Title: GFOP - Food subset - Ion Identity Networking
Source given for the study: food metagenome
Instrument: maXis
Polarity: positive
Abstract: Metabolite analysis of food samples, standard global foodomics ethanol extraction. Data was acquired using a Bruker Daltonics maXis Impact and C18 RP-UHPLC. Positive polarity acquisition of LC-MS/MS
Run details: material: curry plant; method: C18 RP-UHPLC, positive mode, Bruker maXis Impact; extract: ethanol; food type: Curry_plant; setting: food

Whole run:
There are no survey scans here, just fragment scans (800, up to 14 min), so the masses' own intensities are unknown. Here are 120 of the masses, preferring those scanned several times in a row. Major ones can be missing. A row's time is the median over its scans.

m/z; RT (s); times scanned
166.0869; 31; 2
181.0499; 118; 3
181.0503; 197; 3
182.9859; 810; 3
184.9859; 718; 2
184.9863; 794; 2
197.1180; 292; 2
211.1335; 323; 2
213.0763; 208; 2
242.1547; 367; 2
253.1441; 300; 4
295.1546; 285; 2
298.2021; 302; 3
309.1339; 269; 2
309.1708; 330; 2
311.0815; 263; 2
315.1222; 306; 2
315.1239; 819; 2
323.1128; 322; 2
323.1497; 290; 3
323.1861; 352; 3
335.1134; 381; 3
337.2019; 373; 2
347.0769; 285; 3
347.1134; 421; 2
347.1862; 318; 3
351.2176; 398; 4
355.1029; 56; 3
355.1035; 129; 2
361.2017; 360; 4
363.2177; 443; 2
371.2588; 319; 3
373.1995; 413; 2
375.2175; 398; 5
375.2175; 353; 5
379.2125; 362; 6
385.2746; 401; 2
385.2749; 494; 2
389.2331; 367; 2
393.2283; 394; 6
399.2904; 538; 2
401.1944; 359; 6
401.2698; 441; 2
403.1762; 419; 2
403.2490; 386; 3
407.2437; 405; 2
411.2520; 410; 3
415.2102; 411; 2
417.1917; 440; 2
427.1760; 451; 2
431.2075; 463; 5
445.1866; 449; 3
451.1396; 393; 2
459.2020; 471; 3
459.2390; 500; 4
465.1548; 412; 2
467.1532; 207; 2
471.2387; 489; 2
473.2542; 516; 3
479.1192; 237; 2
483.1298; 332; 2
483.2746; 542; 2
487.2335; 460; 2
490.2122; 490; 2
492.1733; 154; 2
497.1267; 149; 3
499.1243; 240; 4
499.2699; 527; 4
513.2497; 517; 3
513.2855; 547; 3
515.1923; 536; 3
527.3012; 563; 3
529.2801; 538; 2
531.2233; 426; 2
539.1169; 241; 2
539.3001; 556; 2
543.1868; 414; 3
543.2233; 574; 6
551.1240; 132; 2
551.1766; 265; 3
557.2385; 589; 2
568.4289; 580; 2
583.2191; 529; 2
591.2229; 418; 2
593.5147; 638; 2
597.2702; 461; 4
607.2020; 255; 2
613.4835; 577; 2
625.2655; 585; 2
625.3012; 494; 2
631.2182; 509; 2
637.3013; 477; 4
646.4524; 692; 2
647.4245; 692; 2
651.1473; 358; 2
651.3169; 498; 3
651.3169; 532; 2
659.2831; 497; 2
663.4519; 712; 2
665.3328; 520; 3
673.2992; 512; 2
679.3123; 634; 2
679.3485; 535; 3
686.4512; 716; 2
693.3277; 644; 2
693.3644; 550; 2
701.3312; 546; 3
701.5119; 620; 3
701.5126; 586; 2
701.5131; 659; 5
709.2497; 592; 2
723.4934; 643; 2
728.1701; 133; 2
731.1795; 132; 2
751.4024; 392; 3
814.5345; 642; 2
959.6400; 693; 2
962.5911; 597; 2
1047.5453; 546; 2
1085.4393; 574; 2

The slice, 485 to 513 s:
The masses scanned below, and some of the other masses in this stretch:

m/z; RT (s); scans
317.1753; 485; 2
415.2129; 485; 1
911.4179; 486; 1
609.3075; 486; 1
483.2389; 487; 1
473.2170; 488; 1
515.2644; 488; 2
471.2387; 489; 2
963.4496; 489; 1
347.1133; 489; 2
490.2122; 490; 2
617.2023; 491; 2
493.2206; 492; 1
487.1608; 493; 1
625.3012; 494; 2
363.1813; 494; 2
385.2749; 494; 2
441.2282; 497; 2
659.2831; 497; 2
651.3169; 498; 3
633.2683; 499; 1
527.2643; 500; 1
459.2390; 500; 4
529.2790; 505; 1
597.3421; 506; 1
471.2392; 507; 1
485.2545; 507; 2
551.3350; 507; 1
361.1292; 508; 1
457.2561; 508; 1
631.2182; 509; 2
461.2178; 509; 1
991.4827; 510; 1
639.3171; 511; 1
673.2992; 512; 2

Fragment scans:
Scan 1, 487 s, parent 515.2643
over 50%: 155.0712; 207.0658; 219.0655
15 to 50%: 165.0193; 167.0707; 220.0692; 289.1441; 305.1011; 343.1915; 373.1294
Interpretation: C29H39O8+; most likely C29H38O8 as [M+H]+. No structure assigned. Class: Prenol lipids.
Peak assignments:
  165.0193: C8H5O4+
  207.0658: C11H11O4+
  219.0655: C12H11O4+
  289.1441: C17H21O4+
  305.1011: C16H17O6+
  343.1915: C21H27O4+ loss of C8H12O4
  373.1294: C20H21O7+ loss of C9H18O

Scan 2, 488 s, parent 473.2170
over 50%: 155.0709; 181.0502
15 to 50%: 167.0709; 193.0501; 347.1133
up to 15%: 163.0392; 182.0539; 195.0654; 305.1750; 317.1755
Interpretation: Best ion formula, uncertain: C26H33O8+.
Peak assignments:
  163.0392: C9H7O3+
  181.0502: C9H9O4+
  193.0501: C10H9O4+
  195.0654: C10H11O4+
  305.1750: C18H25O4+ loss of C8H8O4
  317.1755: C19H25O4+ loss of C7H8O4
  347.1133: C18H19O7+ loss of C8H14O

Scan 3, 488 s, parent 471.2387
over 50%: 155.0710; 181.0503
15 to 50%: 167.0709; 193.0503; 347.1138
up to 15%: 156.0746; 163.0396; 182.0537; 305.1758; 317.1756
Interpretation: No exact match. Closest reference: a known compound, CCc1oc(=O)c(Cc2c(O)c(CC=C(C)CCC=C(C)C)c(O)c(C(=O)C(C)C)c2O)c(O)c1C ([M+H]+ 499.2690), shifted by -28.0313 (-C2H4). That gives C27H34O7 ([M+H]+). The scaffold is a hypothesis.
Peak assignments:
  163.0396: C9H7O3+
  181.0503: C9H9O4+
  193.0503: C10H9O4+
  305.1758: C18H25O4+ loss of C9H10O3
  317.1756: C19H25O4+ loss of C8H10O3
  347.1138: C18H19O7+ loss of C9H16

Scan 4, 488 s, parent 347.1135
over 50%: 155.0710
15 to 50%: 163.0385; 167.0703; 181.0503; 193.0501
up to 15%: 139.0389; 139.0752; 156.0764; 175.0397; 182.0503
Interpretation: Level 3: related to the [M+H]+ ion of Arzanol, CCc1oc(=O)c(Cc2c(O)c(CC=C(C)C)c(O)c(C(C)=O)c2O)c(O)c1C, with -C4H8 (-56.0626 Da). Ion C18H19O7+, neutral C18H18O7. The scaffold is a hypothesis.
Peak assignments:
  163.0385: C9H7O3+ loss of C9H12O4
  175.0397: C10H7O3+ loss of C8H12O4
  181.0503: C9H9O4+ loss of C9H10O3
  193.0501: C10H9O4+ loss of C8H10O3

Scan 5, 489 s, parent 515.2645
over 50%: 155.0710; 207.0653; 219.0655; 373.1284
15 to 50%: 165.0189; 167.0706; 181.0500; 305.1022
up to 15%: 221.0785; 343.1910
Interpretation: C29H39O8+; most likely C29H38O8 as [M+H]+. No structure assigned.
Peak assignments:
  165.0189: C8H5O4+
  181.0500: C9H9O4+
  207.0653: C11H11O4+
  219.0655: C12H11O4+
  305.1022: C16H17O6+
  343.1910: C21H27O4+ loss of C8H12O4
  373.1284: C20H21O7+ loss of C9H18O

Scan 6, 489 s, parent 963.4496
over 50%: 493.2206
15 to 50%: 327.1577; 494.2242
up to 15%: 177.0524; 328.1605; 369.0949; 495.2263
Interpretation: Appears at about the same time as scan 3, and together they fit one molecule, C27H34O7, as [M+H]+ there and [2M+Na]+ here. [2M+Na]+ of C27H34O7; a weak lead is CCc1oc(=O)c(Cc2c(O)c(CC=C(C)CCC=C(C)C)c(O)c(C(C)=O)c2O)c(O)c1C or something close to it. Class: Prenol lipids. Another ion of the same compound would help confirm this.
Peak assignments:
  327.1577: C18H24NaO4+
  369.0949: C18H18NaO7+

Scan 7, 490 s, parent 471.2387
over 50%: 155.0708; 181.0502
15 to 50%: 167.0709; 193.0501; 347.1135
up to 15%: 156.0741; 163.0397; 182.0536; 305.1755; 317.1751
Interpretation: Appears at about the same time as scan 6, and together they fit one molecule, C27H34O7, as [2M+Na]+ there and [M+H]+ here. So this ion is probably C27H35O7+.
Peak assignments:
  163.0397: C9H7O3+
  181.0502: C9H9O4+
  193.0501: C10H9O4+
  305.1755: C18H25O4+ loss of C9H10O3
  317.1751: C19H25O4+ loss of C8H10O3
  347.1135: C18H19O7+ loss of C9H16

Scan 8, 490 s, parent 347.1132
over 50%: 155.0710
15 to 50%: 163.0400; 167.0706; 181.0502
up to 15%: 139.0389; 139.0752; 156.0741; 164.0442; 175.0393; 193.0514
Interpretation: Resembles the [M+H]+ spectrum of Arzanol (CCc1oc(=O)c(Cc2c(O)c(CC=C(C)C)c(O)c(C(C)=O)c2O)c(O)c1C, m/z 403.1751); the precursor differs by -C4H8. So [M+H]+ of C18H18O7. The formula is firmer than the structure.
Peak assignments:
  163.0400: C9H7O3+ loss of C9H12O4
  175.0393: C10H7O3+ loss of C8H12O4
  181.0502: C9H9O4+ loss of C9H10O3

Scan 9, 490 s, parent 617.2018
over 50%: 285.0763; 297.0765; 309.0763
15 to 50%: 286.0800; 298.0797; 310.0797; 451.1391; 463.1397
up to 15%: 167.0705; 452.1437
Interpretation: Tentative formulas, best first: C22H37N2O18+, score 0.09.

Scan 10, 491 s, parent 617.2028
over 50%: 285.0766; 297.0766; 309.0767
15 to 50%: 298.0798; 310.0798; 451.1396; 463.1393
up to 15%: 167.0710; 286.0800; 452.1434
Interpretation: Tentative formulas, best first: C22H37N2O18+, score 0.17.

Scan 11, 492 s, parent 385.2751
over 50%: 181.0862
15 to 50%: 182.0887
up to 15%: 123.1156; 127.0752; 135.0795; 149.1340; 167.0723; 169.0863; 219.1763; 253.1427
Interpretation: Best ion formula, uncertain: C25H37O3+. Possibly formed in the source.
Peak assignments:
  127.0752: C7H11O2+
  169.0863: C9H13O3+
  181.0862: C10H13O3+

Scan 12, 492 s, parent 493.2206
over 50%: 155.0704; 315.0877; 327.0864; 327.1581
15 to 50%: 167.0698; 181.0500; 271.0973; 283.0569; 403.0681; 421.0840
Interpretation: Comes out with scan 6, and the two masses fit one molecule, C27H34O7, as [2M+Na]+ there and [M+Na]+ here. [M+Na]+ of C27H34O7; a weak lead is CCc1oc(=O)c(Cc2c(O)c(CC=C(C)CCC=C(C)C)c(O)c(C(C)=O)c2O)c(O)c1C or something close to it. Class: Prenol lipids. Another ion of the same compound would help confirm this.
Peak assignments:
  181.0500: C9H9O4+
  271.0973: C16H15O4+
  283.0569: C14H12NaO5+
  315.0877: C17H15O6+ loss of C10H19NaO

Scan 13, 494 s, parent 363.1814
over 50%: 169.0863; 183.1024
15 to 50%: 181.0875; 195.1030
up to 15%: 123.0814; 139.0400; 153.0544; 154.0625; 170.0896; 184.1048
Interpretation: C20H27O6+; most likely C20H26O6 as [M+H]+. No structure assigned.
Peak assignments:
  169.0863: C9H13O3+ loss of C11H14O3
  183.1024: C10H15O3+ loss of C10H12O3
  195.1030: C11H15O3+ loss of C9H12O3

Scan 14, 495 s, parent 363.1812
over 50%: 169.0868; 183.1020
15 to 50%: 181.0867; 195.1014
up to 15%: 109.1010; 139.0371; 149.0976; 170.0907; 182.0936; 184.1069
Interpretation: C20H27O6+; most likely C20H26O6 as [M+H]+. No structure assigned.
Peak assignments:
  169.0868: C9H13O3+ loss of C11H14O3
  181.0867: C10H13O3+ loss of C10H14O3
  183.1020: C10H15O3+ loss of C10H12O3
  195.1014: C11H15O3+ loss of C9H12O3

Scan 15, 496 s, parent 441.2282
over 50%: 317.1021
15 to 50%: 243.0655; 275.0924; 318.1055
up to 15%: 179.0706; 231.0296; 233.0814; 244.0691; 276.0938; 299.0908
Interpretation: Best ion formula, uncertain: C26H33O6+.
Peak assignments:
  179.0706: C10H11O3+
  231.0296: C12H7O5+
  233.0814: C13H13O4+
  243.0655: C14H11O4+ loss of C12H22O2
  275.0924: C15H15O5+ loss of C11H18O
  299.0908: C17H15O5+ loss of C9H18O
  317.1021: C17H17O6+ loss of C9H16

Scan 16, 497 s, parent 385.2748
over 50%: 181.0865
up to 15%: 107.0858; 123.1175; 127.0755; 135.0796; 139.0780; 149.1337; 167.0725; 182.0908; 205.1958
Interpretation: Best ion formula, uncertain: C25H37O3+.
Peak assignments:
  123.1175: C9H15+
  127.0755: C7H11O2+
  149.1337: C11H17+
  181.0865: C10H13O3+

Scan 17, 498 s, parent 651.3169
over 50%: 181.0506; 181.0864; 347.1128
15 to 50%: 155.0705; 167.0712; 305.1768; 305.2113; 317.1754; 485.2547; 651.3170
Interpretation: Tentative formulas, best first: C37H47O10+, score 0.51. Top candidate: [M+H]+ of C37H46O10. Assuming C37H47O10+: fragment formulas: 485.2547 C28H37O7+, 347.1128 C18H19O7+, 317.1754 C19H25O4+, 305.2113 C19H29O3+, 305.1768 C18H25O4+, 181.0864 C10H13O3+, 181.0506 C9H9O4+.

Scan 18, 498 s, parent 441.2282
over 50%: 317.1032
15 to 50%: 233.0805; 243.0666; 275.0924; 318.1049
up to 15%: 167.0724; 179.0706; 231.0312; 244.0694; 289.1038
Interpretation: Best ion formula, uncertain: C26H33O6+.
Peak assignments:
  179.0706: C10H11O3+
  233.0805: C13H13O4+
  243.0666: C14H11O4+ loss of C12H22O2
  275.0924: C15H15O5+ loss of C11H18O
  317.1032: C17H17O6+ loss of C9H16

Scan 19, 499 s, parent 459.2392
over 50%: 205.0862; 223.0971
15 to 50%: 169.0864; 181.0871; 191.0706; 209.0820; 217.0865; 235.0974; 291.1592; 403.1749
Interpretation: [M+H]+ of C26H34O7; a weak lead is CCc1oc(=O)c(Cc2c(O)c(CC=C(C)C)c(O)c(C(=O)C(C)CC)c2OC)c(O)c1C or something close to it. Class: Organooxygen compounds.
Peak assignments:
  169.0864: C9H13O3+
  181.0871: C10H13O3+
  191.0706: C11H11O3+
  205.0862: C12H13O3+
  209.0820: C11H13O4+
  217.0865: C13H13O3+
  223.0971: C12H15O4+
  235.0974: C13H15O4+
  291.1592: C17H23O4+ loss of C9H12O3
  403.1749: C22H27O7+ loss of C4H8

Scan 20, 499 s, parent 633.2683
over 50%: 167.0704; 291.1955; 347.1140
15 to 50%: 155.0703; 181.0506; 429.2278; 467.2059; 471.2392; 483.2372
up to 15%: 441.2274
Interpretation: Tentative formulas, best first: C36H41O10+, score 0.11.

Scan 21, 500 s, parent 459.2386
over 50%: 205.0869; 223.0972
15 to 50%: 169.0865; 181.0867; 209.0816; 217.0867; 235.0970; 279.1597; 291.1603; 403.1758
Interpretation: [M+H]+ of C26H34O7; a weak lead is CCc1oc(=O)c(Cc2c(O)c(CC=C(C)C)c(O)c(C(=O)C(C)CC)c2OC)c(O)c1C or something close to it.
Peak assignments:
  169.0865: C9H13O3+
  181.0867: C10H13O3+
  205.0869: C12H13O3+
  209.0816: C11H13O4+
  217.0867: C13H13O3+
  223.0972: C12H15O4+
  235.0970: C13H15O4+
  279.1597: C16H23O4+ loss of C10H12O3
  291.1603: C17H23O4+ loss of C9H12O3
  403.1758: C22H27O7+ loss of C4H8

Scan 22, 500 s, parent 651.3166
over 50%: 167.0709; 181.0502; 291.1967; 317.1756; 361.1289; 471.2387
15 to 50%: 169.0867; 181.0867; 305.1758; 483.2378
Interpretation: Tentative formulas, best first: C37H47O10+, score 0.48.

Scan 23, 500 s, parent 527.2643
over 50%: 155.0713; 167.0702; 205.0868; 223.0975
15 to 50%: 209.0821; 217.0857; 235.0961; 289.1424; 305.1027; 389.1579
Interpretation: Ion formula C30H39O8+; adduct and structure open.
Peak assignments:
  205.0868: C12H13O3+
  209.0821: C11H13O4+
  217.0857: C13H13O3+
  223.0975: C12H15O4+
  235.0961: C13H15O4+
  289.1424: C17H21O4+
  305.1027: C16H17O6+

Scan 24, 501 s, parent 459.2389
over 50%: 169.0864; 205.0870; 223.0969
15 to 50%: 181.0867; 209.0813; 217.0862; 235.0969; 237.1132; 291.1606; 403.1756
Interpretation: [M+H]+ of C26H34O7; a weak lead is CCc1oc(=O)c(Cc2c(O)c(CC=C(C)C)c(O)c(C(=O)C(C)CC)c2OC)c(O)c1C or something close to it. Class: Organooxygen compounds.
Peak assignments:
  169.0864: C9H13O3+
  181.0867: C10H13O3+
  205.0870: C12H13O3+
  209.0813: C11H13O4+
  217.0862: C13H13O3+
  223.0969: C12H15O4+
  235.0969: C13H15O4+
  237.1132: C13H17O4+
  291.1606: C17H23O4+ loss of C9H12O3
  403.1756: C22H27O7+ loss of C4H8

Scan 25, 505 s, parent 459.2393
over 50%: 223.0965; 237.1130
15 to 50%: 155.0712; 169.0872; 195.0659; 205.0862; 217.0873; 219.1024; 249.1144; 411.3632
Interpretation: C26H35O7+; most likely C26H34O7 as [M+H]+. No structure assigned.
Peak assignments:
  169.0872: C9H13O3+
  195.0659: C10H11O4+
  205.0862: C12H13O3+
  217.0873: C13H13O3+
  219.1024: C13H15O3+
  223.0965: C12H15O4+
  237.1130: C13H17O4+

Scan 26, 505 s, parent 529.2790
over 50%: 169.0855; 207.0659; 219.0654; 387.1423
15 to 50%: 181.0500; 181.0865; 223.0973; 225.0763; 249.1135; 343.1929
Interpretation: Tentative formulas, best first: C28H42NaO8+, score 0.13.

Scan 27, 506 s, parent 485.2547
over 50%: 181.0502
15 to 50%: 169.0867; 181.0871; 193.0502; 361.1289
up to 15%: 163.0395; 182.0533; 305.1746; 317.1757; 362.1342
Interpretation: [M+H]+ of C28H36O7; a weak lead is CCCc1oc(=O)c(Cc2c(O)c(CC=C(C)CCC=C(C)C)c(O)c(C(C)=O)c2O)c(O)c1C or something close to it. Class: Prenol lipids.
Peak assignments:
  163.0395: C9H7O3+
  169.0867: C9H13O3+
  181.0502: C9H9O4+
  181.0871: C10H13O3+
  193.0502: C10H9O4+
  305.1746: C18H25O4+ loss of C10H12O3
  317.1757: C19H25O4+ loss of C9H12O3
  361.1289: C19H21O7+ loss of C9H16
Ranked candidates for C28H36O7 [M+H]+:
  CCCc1oc(=O)c(Cc2c(O)c(CC=C(C)CCC=C(C)C)c(O)c(C(C)=O)c2O)c(O)c1C, p=0.35
  not listed, p=0.65

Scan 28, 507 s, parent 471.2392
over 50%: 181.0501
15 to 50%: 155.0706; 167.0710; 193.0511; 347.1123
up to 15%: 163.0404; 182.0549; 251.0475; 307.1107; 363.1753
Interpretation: C27H35O7+; most likely C27H34O7 as [M+H]+. No structure assigned. Class: Prenol lipids.
Peak assignments:
  181.0501: C9H9O4+
  193.0511: C10H9O4+
  347.1123: C18H19O7+ loss of C9H16
Ranked candidates for C27H34O7 [M+H]+:
  CCc1oc(=O)c(Cc2c(O)c(CC=C(C)CCC=C(C)C)c(O)c(C(C)=O)c2O)c(O)c1C, p=0.44
  CCc1oc(=O)c(Cc2c(O)c(C(C)=O)c(O)c3c2OC(C)(CCC=C(C)C)CC3)c(O)c1C, p=0.07
  not listed, p=0.49

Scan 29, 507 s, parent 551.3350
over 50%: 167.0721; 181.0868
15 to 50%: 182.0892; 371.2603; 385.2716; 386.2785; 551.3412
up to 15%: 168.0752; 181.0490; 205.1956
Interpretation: Best ion formula, uncertain: C32H48NaO6+.
Peak assignments:
  181.0490: C9H9O4+
  181.0868: C10H13O3+
  205.1956: C15H25+
  371.2603: C24H35O3+ loss of C8H13NaO3
  385.2716: C23H38NaO3+ loss of C9H10O3
  386.2785: C23H39NaO3+•
  551.3412: C32H48NaO6+ (precursor)

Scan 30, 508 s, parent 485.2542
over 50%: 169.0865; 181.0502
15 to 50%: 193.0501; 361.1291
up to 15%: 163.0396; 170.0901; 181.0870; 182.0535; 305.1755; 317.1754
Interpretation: [M+H]+ of C28H36O7; a weak lead is CCCc1oc(=O)c(Cc2c(O)c(CC=C(C)CCC=C(C)C)c(O)c(C(C)=O)c2O)c(O)c1C or something close to it.
Peak assignments:
  163.0396: C9H7O3+
  169.0865: C9H13O3+
  181.0502: C9H9O4+
  181.0870: C10H13O3+
  193.0501: C10H9O4+
  305.1755: C18H25O4+ loss of C10H12O3
  317.1754: C19H25O4+ loss of C9H12O3
  361.1291: C19H21O7+ loss of C9H16
Ranked candidates for C28H36O7 [M+H]+:
  CCCc1oc(=O)c(Cc2c(O)c(CC=C(C)CCC=C(C)C)c(O)c(C(C)=O)c2O)c(O)c1C, p=0.35
  not listed, p=0.65

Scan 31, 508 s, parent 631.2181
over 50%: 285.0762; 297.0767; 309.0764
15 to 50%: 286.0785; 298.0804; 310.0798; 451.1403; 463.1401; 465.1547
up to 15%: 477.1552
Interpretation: Tentative formulas, best first: C23H39N2O18+, score 0.20.

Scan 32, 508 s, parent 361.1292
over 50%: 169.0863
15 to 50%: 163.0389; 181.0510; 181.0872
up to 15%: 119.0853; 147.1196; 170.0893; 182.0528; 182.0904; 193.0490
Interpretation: Best ion formula, uncertain: C19H21O7+.
Peak assignments:
  119.0853: C9H11+
  163.0389: C9H7O3+ loss of C10H14O4
  169.0863: C9H13O3+ loss of C10H8O4
  181.0510: C9H9O4+ loss of C10H12O3
  181.0872: C10H13O3+ loss of C9H8O4
  193.0490: C10H9O4+ loss of C9H12O3

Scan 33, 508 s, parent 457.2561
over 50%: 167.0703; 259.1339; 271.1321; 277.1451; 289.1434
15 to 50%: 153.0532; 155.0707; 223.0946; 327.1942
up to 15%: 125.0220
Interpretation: Unknown.

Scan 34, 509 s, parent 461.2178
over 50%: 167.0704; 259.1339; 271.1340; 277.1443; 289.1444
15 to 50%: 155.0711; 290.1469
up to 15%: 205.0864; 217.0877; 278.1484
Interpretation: C25H33O8+; most likely C25H32O8 as [M+H]+. No structure assigned.
Peak assignments:
  205.0864: C12H13O3+
  217.0877: C13H13O3+
  259.1339: C16H19O3+
  271.1340: C17H19O3+ loss of C8H14O5
  277.1443: C16H21O4+ loss of C9H12O4
  289.1444: C17H21O4+ loss of C8H12O4

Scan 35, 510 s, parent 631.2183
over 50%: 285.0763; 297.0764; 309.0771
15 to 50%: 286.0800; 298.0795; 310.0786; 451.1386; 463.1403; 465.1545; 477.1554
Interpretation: Tentative formulas, best first: C35H35O11+, score 0.52. Top candidate: [M+H]+ of C35H34O11. Assuming C35H35O11+: assigned ions: 477.1554 C27H25O8+, 465.1545 C26H25O8+, 463.1403 C26H23O8+, 451.1386 C25H23O8+, 309.0771 C18H13O5+, 297.0764 C17H13O5+, 285.0763 C16H13O5+.

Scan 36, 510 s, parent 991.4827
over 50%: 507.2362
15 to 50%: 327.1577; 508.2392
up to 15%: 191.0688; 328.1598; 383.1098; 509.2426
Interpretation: Elutes with scan 27, and together they fit one molecule, C28H36O7, as [M+H]+ there and [2M+Na]+ here. [2M+Na]+ of C28H36O7; a weak lead is CCCc1oc(=O)c(Cc2c(O)c(CC=C(C)CCC=C(C)C)c(O)c(C(C)=O)c2O)c(O)c1C or something close to it. Class: Prenol lipids. Another ion of the same compound would help confirm this.
Peak assignments:
  327.1577: C18H24NaO4+

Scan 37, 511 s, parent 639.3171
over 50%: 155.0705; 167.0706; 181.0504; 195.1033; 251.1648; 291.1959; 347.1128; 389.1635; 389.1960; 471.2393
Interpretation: Unassigned.

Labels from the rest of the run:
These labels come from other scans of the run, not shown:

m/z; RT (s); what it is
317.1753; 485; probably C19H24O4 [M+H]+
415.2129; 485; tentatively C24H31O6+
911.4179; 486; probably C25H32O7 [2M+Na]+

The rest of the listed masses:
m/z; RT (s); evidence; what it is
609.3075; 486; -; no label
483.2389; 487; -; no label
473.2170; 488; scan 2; tentatively C26H33O8+
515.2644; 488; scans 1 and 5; probably C29H38O8 [M+H]+
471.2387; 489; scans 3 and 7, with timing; probably [M+H]+ of the molecule that gives 493.2206 (C27H34O7)
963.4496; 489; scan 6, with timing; probably [2M+Na]+ of the molecule that gives 493.2206 (C27H34O7)
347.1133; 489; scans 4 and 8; probably C18H18O7 [M+H]+
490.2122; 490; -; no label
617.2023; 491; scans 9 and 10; no label
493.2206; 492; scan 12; tentatively CCc1oc(=O)c(Cc2c(O)c(CC=C(C)CCC=C(C)C)c(O)c(C(C)=O)c2O)c(O)c1C or an isomer, C27H34O7 [M+Na]+
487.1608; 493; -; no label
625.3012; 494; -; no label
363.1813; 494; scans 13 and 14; probably C20H26O6 [M+H]+
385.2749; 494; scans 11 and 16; tentatively C25H37O3+
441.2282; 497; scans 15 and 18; tentatively C26H33O6+
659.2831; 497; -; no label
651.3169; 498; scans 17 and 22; no label
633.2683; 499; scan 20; no label
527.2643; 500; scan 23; C30H39O8+
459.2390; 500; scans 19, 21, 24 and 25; tentatively CCc1oc(=O)c(Cc2c(O)c(CC=C(C)C)c(O)c(C(=O)C(C)CC)c2OC)c(O)c1C or an isomer, C26H34O7 [M+H]+
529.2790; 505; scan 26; no label
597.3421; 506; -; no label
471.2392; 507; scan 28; probably C27H34O7 [M+H]+
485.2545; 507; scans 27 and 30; tentatively CCCc1oc(=O)c(Cc2c(O)c(CC=C(C)CCC=C(C)C)c(O)c(C(C)=O)c2O)c(O)c1C or an isomer, C28H36O7 [M+H]+
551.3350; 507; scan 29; tentatively C32H48NaO6+
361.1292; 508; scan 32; tentatively C19H21O7+
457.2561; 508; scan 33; no label
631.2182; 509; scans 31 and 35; no label
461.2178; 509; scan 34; probably C25H32O8 [M+H]+
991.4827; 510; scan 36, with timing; probably [2M+Na]+ of the molecule that gives 485.2545 (C28H36O7)
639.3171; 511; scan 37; no label
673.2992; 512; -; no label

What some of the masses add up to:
- At 492 s, 3 masses probably come from one molecule, tentatively CCc1oc(=O)c(Cc2c(O)c(CC=C(C)CCC=C(C)C)c(O)c(C(C)=O)c2O)c(O)c1C or an isomer (C27H34O7): 493.2206 [M+Na]+, 471.2387 [M+H]+ and 963.4496 [2M+Na]+.
- At 507 s, 2 masses probably come from one molecule, tentatively CCCc1oc(=O)c(Cc2c(O)c(CC=C(C)CCC=C(C)C)c(O)c(C(C)=O)c2O)c(O)c1C or an isomer (C28H36O7): 485.2545 [M+H]+ and 991.4827 [2M+Na]+.